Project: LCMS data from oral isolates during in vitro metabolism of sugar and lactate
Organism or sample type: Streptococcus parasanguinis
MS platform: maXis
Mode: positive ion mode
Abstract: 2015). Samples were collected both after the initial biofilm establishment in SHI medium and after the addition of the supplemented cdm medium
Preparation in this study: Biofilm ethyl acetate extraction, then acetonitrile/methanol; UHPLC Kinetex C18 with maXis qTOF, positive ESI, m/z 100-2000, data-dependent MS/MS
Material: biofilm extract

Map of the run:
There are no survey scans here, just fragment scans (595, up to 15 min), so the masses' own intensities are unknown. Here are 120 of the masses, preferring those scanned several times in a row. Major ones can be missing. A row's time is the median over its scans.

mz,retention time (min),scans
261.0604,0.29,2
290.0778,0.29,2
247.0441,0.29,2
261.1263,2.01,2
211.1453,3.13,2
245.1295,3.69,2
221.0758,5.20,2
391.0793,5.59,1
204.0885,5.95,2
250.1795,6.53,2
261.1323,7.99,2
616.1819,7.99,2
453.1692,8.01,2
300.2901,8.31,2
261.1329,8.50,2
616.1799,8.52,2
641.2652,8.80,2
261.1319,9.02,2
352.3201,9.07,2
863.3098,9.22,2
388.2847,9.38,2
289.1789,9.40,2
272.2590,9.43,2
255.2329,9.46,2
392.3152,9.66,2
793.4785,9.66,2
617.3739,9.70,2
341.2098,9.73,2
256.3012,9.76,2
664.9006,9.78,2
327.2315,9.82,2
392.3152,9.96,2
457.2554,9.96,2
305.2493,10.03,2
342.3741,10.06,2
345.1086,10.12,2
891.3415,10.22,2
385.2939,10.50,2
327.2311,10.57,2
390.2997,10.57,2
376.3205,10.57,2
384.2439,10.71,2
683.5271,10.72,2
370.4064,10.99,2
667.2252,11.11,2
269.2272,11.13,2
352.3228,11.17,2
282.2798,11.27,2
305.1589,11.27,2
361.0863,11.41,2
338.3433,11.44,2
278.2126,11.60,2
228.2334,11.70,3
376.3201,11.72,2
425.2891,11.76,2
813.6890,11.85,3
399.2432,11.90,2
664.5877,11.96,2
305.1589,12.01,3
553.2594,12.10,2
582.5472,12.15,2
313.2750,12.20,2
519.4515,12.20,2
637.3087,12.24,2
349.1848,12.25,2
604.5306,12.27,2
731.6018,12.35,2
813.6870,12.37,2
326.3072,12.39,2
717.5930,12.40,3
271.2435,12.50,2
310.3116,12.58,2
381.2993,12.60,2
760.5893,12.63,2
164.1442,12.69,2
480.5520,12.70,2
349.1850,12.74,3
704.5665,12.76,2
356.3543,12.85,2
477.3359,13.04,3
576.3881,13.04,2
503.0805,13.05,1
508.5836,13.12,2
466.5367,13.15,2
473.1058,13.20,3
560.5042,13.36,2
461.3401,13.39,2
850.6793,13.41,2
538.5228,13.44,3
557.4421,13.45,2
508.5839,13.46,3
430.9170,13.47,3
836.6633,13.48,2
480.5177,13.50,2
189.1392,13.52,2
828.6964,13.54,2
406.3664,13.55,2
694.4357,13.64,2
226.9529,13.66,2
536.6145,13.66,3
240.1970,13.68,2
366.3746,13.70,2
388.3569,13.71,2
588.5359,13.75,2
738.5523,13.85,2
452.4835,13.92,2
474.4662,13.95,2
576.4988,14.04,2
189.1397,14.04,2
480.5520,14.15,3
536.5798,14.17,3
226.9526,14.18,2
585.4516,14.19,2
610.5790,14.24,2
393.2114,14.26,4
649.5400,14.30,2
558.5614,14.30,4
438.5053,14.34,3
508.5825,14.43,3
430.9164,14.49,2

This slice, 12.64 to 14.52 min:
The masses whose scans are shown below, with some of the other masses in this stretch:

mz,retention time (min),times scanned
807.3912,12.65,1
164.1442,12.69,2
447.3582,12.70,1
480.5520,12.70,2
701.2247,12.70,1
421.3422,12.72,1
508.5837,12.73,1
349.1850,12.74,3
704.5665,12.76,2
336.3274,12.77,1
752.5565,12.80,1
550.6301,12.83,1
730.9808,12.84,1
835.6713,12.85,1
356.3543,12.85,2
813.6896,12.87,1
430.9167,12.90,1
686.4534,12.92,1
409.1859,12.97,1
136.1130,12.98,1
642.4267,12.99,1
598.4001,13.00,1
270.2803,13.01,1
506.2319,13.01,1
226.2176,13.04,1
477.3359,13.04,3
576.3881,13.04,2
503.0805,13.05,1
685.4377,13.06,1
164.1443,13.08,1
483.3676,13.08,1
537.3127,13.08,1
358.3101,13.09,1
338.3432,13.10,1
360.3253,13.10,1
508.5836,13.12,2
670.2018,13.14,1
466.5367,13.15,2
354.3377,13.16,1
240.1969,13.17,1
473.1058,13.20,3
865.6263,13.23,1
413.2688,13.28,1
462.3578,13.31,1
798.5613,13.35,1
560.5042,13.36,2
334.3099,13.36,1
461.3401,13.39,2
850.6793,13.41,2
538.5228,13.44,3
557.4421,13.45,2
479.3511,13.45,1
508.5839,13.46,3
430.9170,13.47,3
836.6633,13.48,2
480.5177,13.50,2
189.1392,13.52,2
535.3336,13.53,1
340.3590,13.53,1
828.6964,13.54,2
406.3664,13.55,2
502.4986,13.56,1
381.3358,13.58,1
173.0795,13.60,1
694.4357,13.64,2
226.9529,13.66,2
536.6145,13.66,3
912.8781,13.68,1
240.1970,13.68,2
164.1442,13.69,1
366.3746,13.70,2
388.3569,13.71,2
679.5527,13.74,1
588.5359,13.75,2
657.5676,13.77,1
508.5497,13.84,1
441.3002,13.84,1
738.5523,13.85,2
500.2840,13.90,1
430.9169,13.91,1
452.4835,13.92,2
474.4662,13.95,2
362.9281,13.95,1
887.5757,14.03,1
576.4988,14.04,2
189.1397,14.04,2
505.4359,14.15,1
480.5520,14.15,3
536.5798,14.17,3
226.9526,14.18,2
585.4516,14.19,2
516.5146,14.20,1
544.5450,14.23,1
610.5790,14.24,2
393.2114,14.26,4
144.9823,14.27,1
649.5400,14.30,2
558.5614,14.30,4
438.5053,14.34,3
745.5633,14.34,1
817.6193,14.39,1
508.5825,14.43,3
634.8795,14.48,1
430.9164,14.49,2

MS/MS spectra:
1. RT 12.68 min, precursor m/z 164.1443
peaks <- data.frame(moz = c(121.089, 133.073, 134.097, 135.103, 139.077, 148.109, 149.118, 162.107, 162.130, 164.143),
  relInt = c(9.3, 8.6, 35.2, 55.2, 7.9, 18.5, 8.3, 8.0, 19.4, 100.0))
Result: Ion C11H18N+, likely [M+H]+ of C11H17N; structure open. This scan alone may not settle the call.
Assigned peaks:
- 134.097 C9H12N+ loss of C2H6
- 164.143 precursor

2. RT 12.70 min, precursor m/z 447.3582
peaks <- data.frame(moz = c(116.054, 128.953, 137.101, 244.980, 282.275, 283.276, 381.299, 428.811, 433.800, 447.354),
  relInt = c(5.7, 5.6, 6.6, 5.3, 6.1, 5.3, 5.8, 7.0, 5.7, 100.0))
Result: Ion formula probably C25H48N2NaO3+. This ion alone may not settle the call.

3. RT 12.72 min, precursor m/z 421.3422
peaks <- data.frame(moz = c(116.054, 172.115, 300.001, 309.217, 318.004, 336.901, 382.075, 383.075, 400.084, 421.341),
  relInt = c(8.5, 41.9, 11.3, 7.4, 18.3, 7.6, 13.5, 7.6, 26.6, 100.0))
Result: No confident match or formula.

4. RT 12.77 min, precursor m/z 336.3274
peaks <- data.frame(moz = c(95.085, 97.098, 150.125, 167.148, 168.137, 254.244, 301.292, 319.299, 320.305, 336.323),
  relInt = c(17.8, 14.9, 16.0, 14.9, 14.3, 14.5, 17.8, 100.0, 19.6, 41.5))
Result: Ion formula probably C22H42NO+.

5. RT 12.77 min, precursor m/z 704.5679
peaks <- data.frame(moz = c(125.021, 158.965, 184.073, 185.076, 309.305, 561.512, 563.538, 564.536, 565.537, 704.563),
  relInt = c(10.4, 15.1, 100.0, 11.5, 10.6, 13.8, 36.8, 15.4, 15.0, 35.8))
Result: Tentatively the lipid PC O-31:1 (C39H78NO7P, [M+H]+). This scan alone may not settle the call.
Assigned peaks:
- 125.021 C6H5O3+
- 563.538 C37H71O3+ loss of C2H8NO4P
- 564.536 C36H70NO3+ loss of C3H9O4P
- 704.563 precursor

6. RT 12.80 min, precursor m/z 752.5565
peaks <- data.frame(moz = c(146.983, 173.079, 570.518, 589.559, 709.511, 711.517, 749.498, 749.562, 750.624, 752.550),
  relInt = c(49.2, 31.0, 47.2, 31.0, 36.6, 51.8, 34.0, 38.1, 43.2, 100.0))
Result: Ion formula probably C41H80NNaO7P+. This ion alone may not settle the call.

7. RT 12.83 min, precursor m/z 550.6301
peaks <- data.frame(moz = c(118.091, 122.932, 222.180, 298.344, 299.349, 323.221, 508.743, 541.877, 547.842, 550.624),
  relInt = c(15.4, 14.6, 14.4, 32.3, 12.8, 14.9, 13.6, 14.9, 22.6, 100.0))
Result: Ion formula probably C38H80N+. Much of the strong signal is not assigned to this ion.

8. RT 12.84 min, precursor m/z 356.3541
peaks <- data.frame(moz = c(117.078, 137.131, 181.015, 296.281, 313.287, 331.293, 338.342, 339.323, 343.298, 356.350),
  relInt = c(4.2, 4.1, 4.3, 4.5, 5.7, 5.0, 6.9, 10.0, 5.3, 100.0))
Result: Losses from the precursor: NH3 to 339.323, H2O to 338.342.

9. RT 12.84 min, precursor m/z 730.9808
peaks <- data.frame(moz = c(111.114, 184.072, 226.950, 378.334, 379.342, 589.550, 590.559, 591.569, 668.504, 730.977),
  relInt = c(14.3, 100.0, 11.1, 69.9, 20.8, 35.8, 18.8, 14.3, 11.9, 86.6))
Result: Unknown.

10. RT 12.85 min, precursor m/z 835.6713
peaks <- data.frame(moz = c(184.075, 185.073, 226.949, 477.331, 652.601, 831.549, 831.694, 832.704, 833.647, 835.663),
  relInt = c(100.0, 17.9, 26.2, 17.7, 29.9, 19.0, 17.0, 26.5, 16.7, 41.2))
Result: Ion formula probably C47H93N2NaO6P+. This ion alone may not settle the call.

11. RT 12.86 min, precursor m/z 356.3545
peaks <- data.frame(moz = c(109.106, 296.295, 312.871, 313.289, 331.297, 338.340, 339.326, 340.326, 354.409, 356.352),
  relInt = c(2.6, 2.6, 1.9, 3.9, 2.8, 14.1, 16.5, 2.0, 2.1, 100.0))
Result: [M+H]+ of C22H45NO2; a weak lead is Arachidoyl Ethanolamide, CCCCCCCCCCCCCCCCCCCC(=O)NCCO or something close to it.
Chance of each structure for C22H45NO2 [M+H]+:
- Arachidoyl Ethanolamide, CCCCCCCCCCCCCCCCCCCC(=O)NCCO (26%)
- other (74%)
Assigned peaks:
- 296.295 C19H38NO+ loss of C3H8O
- 338.340 C22H44NO+ loss of H2O
- 339.326 C22H43O2+ loss of NH3
- 356.352 precursor

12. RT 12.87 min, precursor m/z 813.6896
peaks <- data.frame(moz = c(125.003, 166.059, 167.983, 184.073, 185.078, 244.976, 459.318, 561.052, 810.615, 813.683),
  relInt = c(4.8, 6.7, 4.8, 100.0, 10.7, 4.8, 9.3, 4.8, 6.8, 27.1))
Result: sphingomyelin; SM 42:2;O2; C47H93N2O6P; [M+H]+. Only the total of carbons and double bonds is known.
Assigned peaks:
- 184.073 C5H15NO4P+
- 459.318 C25H48O5P+
- 813.683 precursor

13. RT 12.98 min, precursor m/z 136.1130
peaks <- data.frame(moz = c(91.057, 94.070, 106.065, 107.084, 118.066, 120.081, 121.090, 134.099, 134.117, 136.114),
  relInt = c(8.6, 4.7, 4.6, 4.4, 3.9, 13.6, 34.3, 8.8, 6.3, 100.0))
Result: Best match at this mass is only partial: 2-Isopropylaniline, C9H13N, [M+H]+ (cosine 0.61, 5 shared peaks). Tentative formulas, best first: C9H14N+, score 0.64. The first would be C9H13N as [M+H]+. If C9H14N+: fragment formulas: 120.081 C8H10N+, 107.084 C8H11+, 106.065 C7H8N+.

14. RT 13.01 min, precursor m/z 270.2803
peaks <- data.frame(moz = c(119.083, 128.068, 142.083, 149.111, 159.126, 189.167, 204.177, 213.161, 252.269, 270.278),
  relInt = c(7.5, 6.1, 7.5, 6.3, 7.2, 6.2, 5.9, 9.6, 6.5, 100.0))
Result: Ion formula probably C17H36NO+. This scan alone may not settle the call.

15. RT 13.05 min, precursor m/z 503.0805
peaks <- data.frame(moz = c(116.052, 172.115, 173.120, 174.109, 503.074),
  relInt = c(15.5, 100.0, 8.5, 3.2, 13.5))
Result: Tentative formulas, best first: C19H23N2O10S2+, score 0.21.

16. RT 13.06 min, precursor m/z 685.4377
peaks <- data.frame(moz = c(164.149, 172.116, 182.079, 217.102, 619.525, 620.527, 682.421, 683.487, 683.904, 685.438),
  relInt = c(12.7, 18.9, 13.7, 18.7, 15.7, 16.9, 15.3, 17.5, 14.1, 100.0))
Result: Composition C42H63NaO4P+; not identified further. This ion alone may not settle the call.

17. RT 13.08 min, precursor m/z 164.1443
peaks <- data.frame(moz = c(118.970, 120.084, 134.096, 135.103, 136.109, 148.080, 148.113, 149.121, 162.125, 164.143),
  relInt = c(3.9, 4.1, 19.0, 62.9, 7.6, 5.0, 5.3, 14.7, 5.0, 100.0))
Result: Ion C11H18N+, likely [M+H]+ of C11H17N; structure open. This scan alone may not settle the call.
Assigned peaks:
- 134.096 C9H12N+ loss of C2H6
- 148.113 C10H14N+ loss of CH4
- 164.143 precursor

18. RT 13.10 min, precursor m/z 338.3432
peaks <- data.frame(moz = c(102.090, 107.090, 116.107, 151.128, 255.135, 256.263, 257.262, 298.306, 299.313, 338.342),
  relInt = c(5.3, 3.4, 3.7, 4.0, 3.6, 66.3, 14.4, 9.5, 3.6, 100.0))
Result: Ion C22H44NO+, likely [M+H]+ of C22H43NO; structure open.
Assigned peaks:
- 102.090 C5H12NO+
- 116.107 C6H14NO+
- 256.263 C16H34NO+ loss of C6H10
- 338.342 precursor

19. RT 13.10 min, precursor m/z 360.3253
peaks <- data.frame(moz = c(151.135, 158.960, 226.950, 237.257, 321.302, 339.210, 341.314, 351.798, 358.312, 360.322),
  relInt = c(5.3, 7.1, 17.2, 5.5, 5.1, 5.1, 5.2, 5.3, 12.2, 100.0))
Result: Elutes with scan 18, and together they fit one molecule, C22H43NO, as [M+H]+ there and [M+Na]+ here. The ion is then C22H43NNaO+.

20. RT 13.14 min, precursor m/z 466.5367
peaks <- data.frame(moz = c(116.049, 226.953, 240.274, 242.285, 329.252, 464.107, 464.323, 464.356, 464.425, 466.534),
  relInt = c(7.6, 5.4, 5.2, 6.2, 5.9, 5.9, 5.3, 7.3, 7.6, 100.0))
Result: Ion formula probably C32H68N+.

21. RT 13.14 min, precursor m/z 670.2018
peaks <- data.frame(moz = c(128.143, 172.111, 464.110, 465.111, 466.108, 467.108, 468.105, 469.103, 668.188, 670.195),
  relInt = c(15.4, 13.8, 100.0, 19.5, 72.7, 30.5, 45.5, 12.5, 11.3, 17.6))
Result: Tentative formulas, best first: C26H40NO17S+, score 0.14. Small ions: 128.143 C8H18N+.

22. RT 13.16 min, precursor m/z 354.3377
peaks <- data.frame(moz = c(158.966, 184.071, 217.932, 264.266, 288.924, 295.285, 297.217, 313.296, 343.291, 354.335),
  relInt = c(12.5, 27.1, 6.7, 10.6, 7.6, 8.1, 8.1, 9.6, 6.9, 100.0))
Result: Not annotated.

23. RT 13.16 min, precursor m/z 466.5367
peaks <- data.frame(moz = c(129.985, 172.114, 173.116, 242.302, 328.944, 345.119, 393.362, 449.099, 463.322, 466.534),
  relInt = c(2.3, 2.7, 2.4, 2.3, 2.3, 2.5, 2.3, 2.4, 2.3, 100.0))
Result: Ion formula probably C32H68N+. This scan alone may not settle the call.

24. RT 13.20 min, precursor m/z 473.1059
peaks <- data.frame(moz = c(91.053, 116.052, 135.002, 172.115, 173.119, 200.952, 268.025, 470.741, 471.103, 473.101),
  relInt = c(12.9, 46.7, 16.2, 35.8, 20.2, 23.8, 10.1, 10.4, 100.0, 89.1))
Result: Unassigned.

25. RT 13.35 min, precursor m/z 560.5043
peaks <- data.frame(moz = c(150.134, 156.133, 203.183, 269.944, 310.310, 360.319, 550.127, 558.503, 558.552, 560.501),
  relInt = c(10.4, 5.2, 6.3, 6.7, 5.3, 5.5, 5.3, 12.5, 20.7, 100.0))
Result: Composition C34H67NNaO3+; not identified further. This ion alone may not settle the call.

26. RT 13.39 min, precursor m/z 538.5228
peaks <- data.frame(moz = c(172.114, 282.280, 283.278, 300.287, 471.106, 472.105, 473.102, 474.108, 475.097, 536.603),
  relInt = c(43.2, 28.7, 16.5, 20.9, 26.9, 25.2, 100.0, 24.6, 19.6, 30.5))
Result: Ion C34H68NO3+, likely [M+H]+ of C34H67NO3; structure open. Much of the strong signal is not assigned to this ion.

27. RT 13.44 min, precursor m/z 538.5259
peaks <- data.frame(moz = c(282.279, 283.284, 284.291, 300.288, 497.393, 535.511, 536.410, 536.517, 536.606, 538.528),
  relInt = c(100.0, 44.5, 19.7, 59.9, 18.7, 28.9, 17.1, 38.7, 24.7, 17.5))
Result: Composition C34H68NO3+; not identified further. This scan alone may not settle the call.

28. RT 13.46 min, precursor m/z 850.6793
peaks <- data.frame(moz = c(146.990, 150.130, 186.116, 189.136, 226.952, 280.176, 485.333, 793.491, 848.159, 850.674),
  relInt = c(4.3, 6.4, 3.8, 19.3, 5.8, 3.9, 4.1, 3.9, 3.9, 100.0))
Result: Ion formula probably C48H93NNaO9+. This ion alone may not settle the call.

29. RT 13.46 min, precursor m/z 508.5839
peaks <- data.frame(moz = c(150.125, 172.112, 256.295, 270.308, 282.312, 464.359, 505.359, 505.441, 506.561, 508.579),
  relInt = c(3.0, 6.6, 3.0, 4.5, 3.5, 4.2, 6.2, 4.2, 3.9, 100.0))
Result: Ion formula probably C35H74N+.

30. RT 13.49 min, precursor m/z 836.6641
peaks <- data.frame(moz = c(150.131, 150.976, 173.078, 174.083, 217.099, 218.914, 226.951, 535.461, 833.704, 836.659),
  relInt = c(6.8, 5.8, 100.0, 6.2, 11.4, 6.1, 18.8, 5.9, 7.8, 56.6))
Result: Tentatively the lipid HexCer 41:1;O3 (C47H91NO9, [M+Na]+). This ion alone may not settle the call.
Assigned peaks:
- 173.078 C6H14NaO4+
- 535.461 C30H63O7+
- 836.659 precursor

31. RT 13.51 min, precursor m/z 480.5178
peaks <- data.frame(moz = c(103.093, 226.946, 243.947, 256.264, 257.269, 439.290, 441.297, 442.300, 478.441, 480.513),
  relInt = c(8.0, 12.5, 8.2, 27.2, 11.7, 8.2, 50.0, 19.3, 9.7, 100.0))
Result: Ion formula probably C32H66NO+. This scan alone may not settle the call.

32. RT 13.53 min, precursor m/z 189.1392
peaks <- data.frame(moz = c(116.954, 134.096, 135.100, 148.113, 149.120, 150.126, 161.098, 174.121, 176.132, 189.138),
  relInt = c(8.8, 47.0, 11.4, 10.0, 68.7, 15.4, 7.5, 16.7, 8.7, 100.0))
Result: Composition C12H17N2+; not identified further. This scan alone may not settle the call.
Assigned peaks:
- 134.096 C9H12N+ loss of C3H5N
- 148.113 C10H14N+ loss of C2H3N
- 189.138 precursor

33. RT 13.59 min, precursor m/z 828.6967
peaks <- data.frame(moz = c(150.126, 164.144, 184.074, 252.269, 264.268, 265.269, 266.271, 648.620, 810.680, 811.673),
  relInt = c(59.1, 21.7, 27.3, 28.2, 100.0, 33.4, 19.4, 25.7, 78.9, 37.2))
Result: Composition C48H94NO9+; not identified further.
Chance of each structure for C48H93NO9 [M+H]+:
- CCCCCCCCCCCCCC=CC(O)C(COC1OC(CO)C(O)C(O)C1O)NC(=O)OCCCCCCCCCCCCCCCCCCCCCCC (8%)
- other (92%)
Assigned peaks:
- 150.126 C10H16N+
- 164.144 C11H18N+
- 252.269 C17H34N+
- 264.268 C18H34N+
- 810.680 C48H92NO8+ loss of H2O
- 811.673 C48H91O9+ loss of NH3

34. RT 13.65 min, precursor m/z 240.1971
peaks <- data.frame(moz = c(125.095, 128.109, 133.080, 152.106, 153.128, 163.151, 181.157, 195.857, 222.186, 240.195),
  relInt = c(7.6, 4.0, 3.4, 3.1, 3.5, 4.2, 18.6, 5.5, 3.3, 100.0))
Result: Ion formula probably C14H26NO2+.
Assigned peaks:
- 125.095 C8H13O+ loss of C6H13NO
- 152.106 C9H14NO+ loss of C5H12O
- 153.128 C10H17O+ loss of C4H9NO
- 181.157 C12H21O+ loss of C2H5NO
- 222.186 C14H24NO+ loss of H2O
- 240.195 precursor

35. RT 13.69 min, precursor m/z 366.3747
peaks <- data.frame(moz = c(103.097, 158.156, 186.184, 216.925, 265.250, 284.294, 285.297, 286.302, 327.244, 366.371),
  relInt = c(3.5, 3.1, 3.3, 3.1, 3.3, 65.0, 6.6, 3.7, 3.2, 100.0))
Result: Ion C24H48NO+, likely [M+H]+ of C24H47NO; structure open.
Assigned peaks:
- 186.184 C11H24NO+ loss of C13H24
- 265.250 C18H33O+ loss of C6H15N
- 284.294 C18H38NO+ loss of C6H10
- 366.371 precursor

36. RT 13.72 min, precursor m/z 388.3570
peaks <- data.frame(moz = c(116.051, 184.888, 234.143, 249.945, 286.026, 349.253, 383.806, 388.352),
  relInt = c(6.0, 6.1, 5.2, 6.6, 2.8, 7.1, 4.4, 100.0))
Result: Elutes with scan 35, and the two masses fit one molecule, C24H47NO, as [M+H]+ there and [M+Na]+ here. That would make the ion C24H47NNaO+.

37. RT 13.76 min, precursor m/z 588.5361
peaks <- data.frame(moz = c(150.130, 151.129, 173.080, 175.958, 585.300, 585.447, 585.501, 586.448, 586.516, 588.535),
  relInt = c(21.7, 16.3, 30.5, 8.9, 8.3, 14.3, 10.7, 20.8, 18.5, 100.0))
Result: Composition C36H71NNaO3+; not identified further. This ion alone may not settle the call.

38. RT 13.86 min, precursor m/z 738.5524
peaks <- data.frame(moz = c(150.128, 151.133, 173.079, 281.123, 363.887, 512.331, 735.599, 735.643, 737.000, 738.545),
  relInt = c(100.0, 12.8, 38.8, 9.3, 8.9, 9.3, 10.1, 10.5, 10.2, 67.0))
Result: Ion formula probably C40H78NNaO7P+. This ion alone may not settle the call.
Assigned peaks:
- 150.128 C10H16N+
- 738.545 precursor

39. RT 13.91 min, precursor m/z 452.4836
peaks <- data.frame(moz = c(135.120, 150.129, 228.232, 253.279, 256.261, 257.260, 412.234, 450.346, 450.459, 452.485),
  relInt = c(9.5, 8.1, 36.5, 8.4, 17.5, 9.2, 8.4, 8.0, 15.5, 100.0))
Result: Ion formula probably C30H62NO+.

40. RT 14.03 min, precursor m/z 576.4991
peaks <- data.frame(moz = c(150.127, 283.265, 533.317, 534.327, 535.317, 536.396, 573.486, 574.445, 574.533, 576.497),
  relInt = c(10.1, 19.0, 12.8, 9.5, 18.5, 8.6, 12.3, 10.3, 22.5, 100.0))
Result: Ion formula probably C34H67NNaO4+. This ion alone may not settle the call.

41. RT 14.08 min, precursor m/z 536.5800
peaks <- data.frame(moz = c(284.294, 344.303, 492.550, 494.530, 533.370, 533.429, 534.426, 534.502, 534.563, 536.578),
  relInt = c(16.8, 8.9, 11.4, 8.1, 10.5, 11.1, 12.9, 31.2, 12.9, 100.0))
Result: Ion formula probably C36H74NO+. This scan alone may not settle the call.

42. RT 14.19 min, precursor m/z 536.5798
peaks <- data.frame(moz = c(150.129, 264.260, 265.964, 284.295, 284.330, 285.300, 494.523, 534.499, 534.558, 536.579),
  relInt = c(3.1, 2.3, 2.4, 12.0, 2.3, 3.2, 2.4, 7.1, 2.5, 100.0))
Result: Ion formula probably C36H74NO+. This scan alone may not settle the call.

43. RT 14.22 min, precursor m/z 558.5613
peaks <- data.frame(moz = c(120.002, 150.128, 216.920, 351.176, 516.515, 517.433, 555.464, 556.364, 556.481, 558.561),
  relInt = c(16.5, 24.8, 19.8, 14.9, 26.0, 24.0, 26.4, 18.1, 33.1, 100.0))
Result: Ion formula probably C36H73NNaO+. This ion alone may not settle the call. Much of the strong signal is not assigned to this ion.

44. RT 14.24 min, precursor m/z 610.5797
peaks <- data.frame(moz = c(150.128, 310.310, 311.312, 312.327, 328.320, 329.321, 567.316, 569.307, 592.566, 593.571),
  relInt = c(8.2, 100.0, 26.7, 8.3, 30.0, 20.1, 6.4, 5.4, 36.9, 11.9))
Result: Ion C38H76NO4+, likely [M+H]+ of C38H75NO4; structure open.
Assigned peaks:
- 150.128 C10H16N+
- 310.310 C20H40NO+
- 312.327 C20H42NO+
- 328.320 C20H42NO2+
- 329.321 C24H41+
- 592.566 C38H74NO3+ loss of H2O

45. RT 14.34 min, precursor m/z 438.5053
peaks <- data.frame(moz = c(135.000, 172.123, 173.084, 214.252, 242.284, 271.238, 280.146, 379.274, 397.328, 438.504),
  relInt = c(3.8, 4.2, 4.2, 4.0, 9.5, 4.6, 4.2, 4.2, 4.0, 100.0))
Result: Ion formula probably C30H64N+.

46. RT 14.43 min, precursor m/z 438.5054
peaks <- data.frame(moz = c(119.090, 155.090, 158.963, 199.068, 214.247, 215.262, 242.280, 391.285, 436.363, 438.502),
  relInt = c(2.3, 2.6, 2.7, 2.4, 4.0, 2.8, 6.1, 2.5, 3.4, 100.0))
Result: Ion formula probably C30H64N+. This scan alone may not settle the call.

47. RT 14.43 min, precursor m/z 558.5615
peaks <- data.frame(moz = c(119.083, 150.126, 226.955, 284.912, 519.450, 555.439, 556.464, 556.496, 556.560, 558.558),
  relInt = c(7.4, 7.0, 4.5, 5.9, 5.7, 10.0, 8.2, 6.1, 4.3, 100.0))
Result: Ion formula probably C36H73NNaO+. This ion alone may not settle the call.

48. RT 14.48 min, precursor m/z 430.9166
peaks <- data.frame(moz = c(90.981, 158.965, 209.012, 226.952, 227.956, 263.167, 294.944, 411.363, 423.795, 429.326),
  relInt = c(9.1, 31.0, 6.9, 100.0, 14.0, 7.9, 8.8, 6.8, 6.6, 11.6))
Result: Reads as salt cluster ion.

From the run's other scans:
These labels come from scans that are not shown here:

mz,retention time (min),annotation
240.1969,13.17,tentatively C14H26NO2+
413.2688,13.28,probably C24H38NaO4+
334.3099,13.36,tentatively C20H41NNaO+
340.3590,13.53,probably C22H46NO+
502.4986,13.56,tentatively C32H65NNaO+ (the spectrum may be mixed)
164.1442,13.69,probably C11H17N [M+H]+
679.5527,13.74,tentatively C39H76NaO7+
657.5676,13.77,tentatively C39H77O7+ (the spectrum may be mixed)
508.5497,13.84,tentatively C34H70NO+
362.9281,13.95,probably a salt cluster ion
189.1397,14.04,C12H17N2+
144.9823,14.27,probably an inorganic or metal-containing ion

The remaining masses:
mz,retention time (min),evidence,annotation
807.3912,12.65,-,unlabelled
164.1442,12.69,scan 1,probably C11H17N [M+H]+
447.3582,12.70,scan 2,tentatively C25H48N2NaO3+
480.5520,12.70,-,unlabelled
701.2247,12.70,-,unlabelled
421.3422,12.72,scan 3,unlabelled
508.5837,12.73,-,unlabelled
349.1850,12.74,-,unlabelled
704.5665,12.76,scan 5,"tentatively PC O-31:1, C39H78NO7P [M+H]+"
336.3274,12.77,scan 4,tentatively C22H42NO+
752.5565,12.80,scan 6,tentatively C41H80NNaO7P+
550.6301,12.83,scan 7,tentatively C38H80N+ (the spectrum may be mixed)
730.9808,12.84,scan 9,unlabelled
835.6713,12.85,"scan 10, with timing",probably [M+Na]+ of the molecule that gives 813.6896 (SM 42:2;O2)
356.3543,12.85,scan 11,"tentatively Arachidoyl Ethanolamide or an isomer, C22H45NO2 [M+H]+"
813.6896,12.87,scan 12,"SM 42:2;O2, C47H93N2O6P [M+H]+"
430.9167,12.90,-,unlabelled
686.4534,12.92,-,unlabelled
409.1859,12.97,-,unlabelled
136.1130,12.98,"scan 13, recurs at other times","unlabelled (perhaps background, or a peak's tail)"
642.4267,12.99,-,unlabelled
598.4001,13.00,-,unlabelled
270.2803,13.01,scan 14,tentatively C17H36NO+
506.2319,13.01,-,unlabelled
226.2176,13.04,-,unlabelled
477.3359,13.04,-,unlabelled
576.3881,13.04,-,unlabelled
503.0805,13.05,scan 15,unlabelled
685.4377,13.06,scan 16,probably C42H63NaO4P+
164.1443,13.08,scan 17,probably C11H17N [M+H]+
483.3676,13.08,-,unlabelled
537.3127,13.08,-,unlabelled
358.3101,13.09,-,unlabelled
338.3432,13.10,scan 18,probably C22H43NO [M+H]+
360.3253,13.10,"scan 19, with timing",probably [M+Na]+ of the molecule that gives 338.3432 (C22H43NO)
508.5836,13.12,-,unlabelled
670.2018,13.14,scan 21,unlabelled
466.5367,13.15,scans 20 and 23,tentatively C32H68N+
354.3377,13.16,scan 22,unlabelled
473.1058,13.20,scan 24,unlabelled
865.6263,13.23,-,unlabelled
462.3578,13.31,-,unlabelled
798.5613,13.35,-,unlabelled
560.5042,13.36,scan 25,probably C34H67NNaO3+
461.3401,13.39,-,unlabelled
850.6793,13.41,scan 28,tentatively C48H93NNaO9+
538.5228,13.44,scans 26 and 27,probably C34H67NO3 [M+H]+ (the spectrum may be mixed)
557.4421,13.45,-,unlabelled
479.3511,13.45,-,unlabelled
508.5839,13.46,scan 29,tentatively C35H74N+
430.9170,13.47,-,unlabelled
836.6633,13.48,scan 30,"tentatively HexCer 41:1;O3, C47H91NO9 [M+Na]+"
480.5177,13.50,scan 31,tentatively C32H66NO+
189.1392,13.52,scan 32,probably C12H17N2+
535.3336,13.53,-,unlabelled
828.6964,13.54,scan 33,C48H94NO9+
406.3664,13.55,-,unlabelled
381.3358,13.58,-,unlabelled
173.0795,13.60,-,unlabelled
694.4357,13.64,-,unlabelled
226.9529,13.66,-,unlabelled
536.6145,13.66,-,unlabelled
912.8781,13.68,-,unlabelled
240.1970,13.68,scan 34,tentatively C14H26NO2+
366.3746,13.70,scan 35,probably C24H47NO [M+H]+
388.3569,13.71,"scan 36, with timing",probably [M+Na]+ of the molecule that gives 366.3746 (C24H47NO)
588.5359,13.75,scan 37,probably C36H71NNaO3+
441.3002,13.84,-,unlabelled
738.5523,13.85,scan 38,tentatively C40H78NNaO7P+
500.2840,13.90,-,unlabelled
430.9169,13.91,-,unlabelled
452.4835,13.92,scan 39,tentatively C30H62NO+
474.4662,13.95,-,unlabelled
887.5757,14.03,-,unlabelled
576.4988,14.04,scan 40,tentatively C34H67NNaO4+
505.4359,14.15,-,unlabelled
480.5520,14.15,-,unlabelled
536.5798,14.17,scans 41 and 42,tentatively C36H74NO+
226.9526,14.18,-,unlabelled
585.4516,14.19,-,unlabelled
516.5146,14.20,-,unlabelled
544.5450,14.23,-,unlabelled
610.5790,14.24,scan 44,probably C38H75NO4 [M+H]+
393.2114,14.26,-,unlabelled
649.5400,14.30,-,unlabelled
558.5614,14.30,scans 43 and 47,tentatively C36H73NNaO+ (the spectrum may be mixed)
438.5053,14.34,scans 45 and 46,tentatively C30H64N+
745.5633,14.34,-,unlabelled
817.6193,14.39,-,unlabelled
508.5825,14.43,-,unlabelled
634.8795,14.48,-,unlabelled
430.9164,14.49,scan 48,probably a salt cluster ion

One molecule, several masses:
- At 12.87 min, 2 masses probably come from one molecule, SM 42:2;O2 (C47H93N2O6P): 813.6896 [M+H]+ and 835.6713 [M+Na]+.
- At 13.10 min, 2 masses probably come from one molecule, C22H43NO: 338.3432 [M+H]+ and 360.3253 [M+Na]+.
- At 13.70 min, 2 masses probably come from one molecule, C24H47NO: 366.3746 [M+H]+ and 388.3569 [M+Na]+.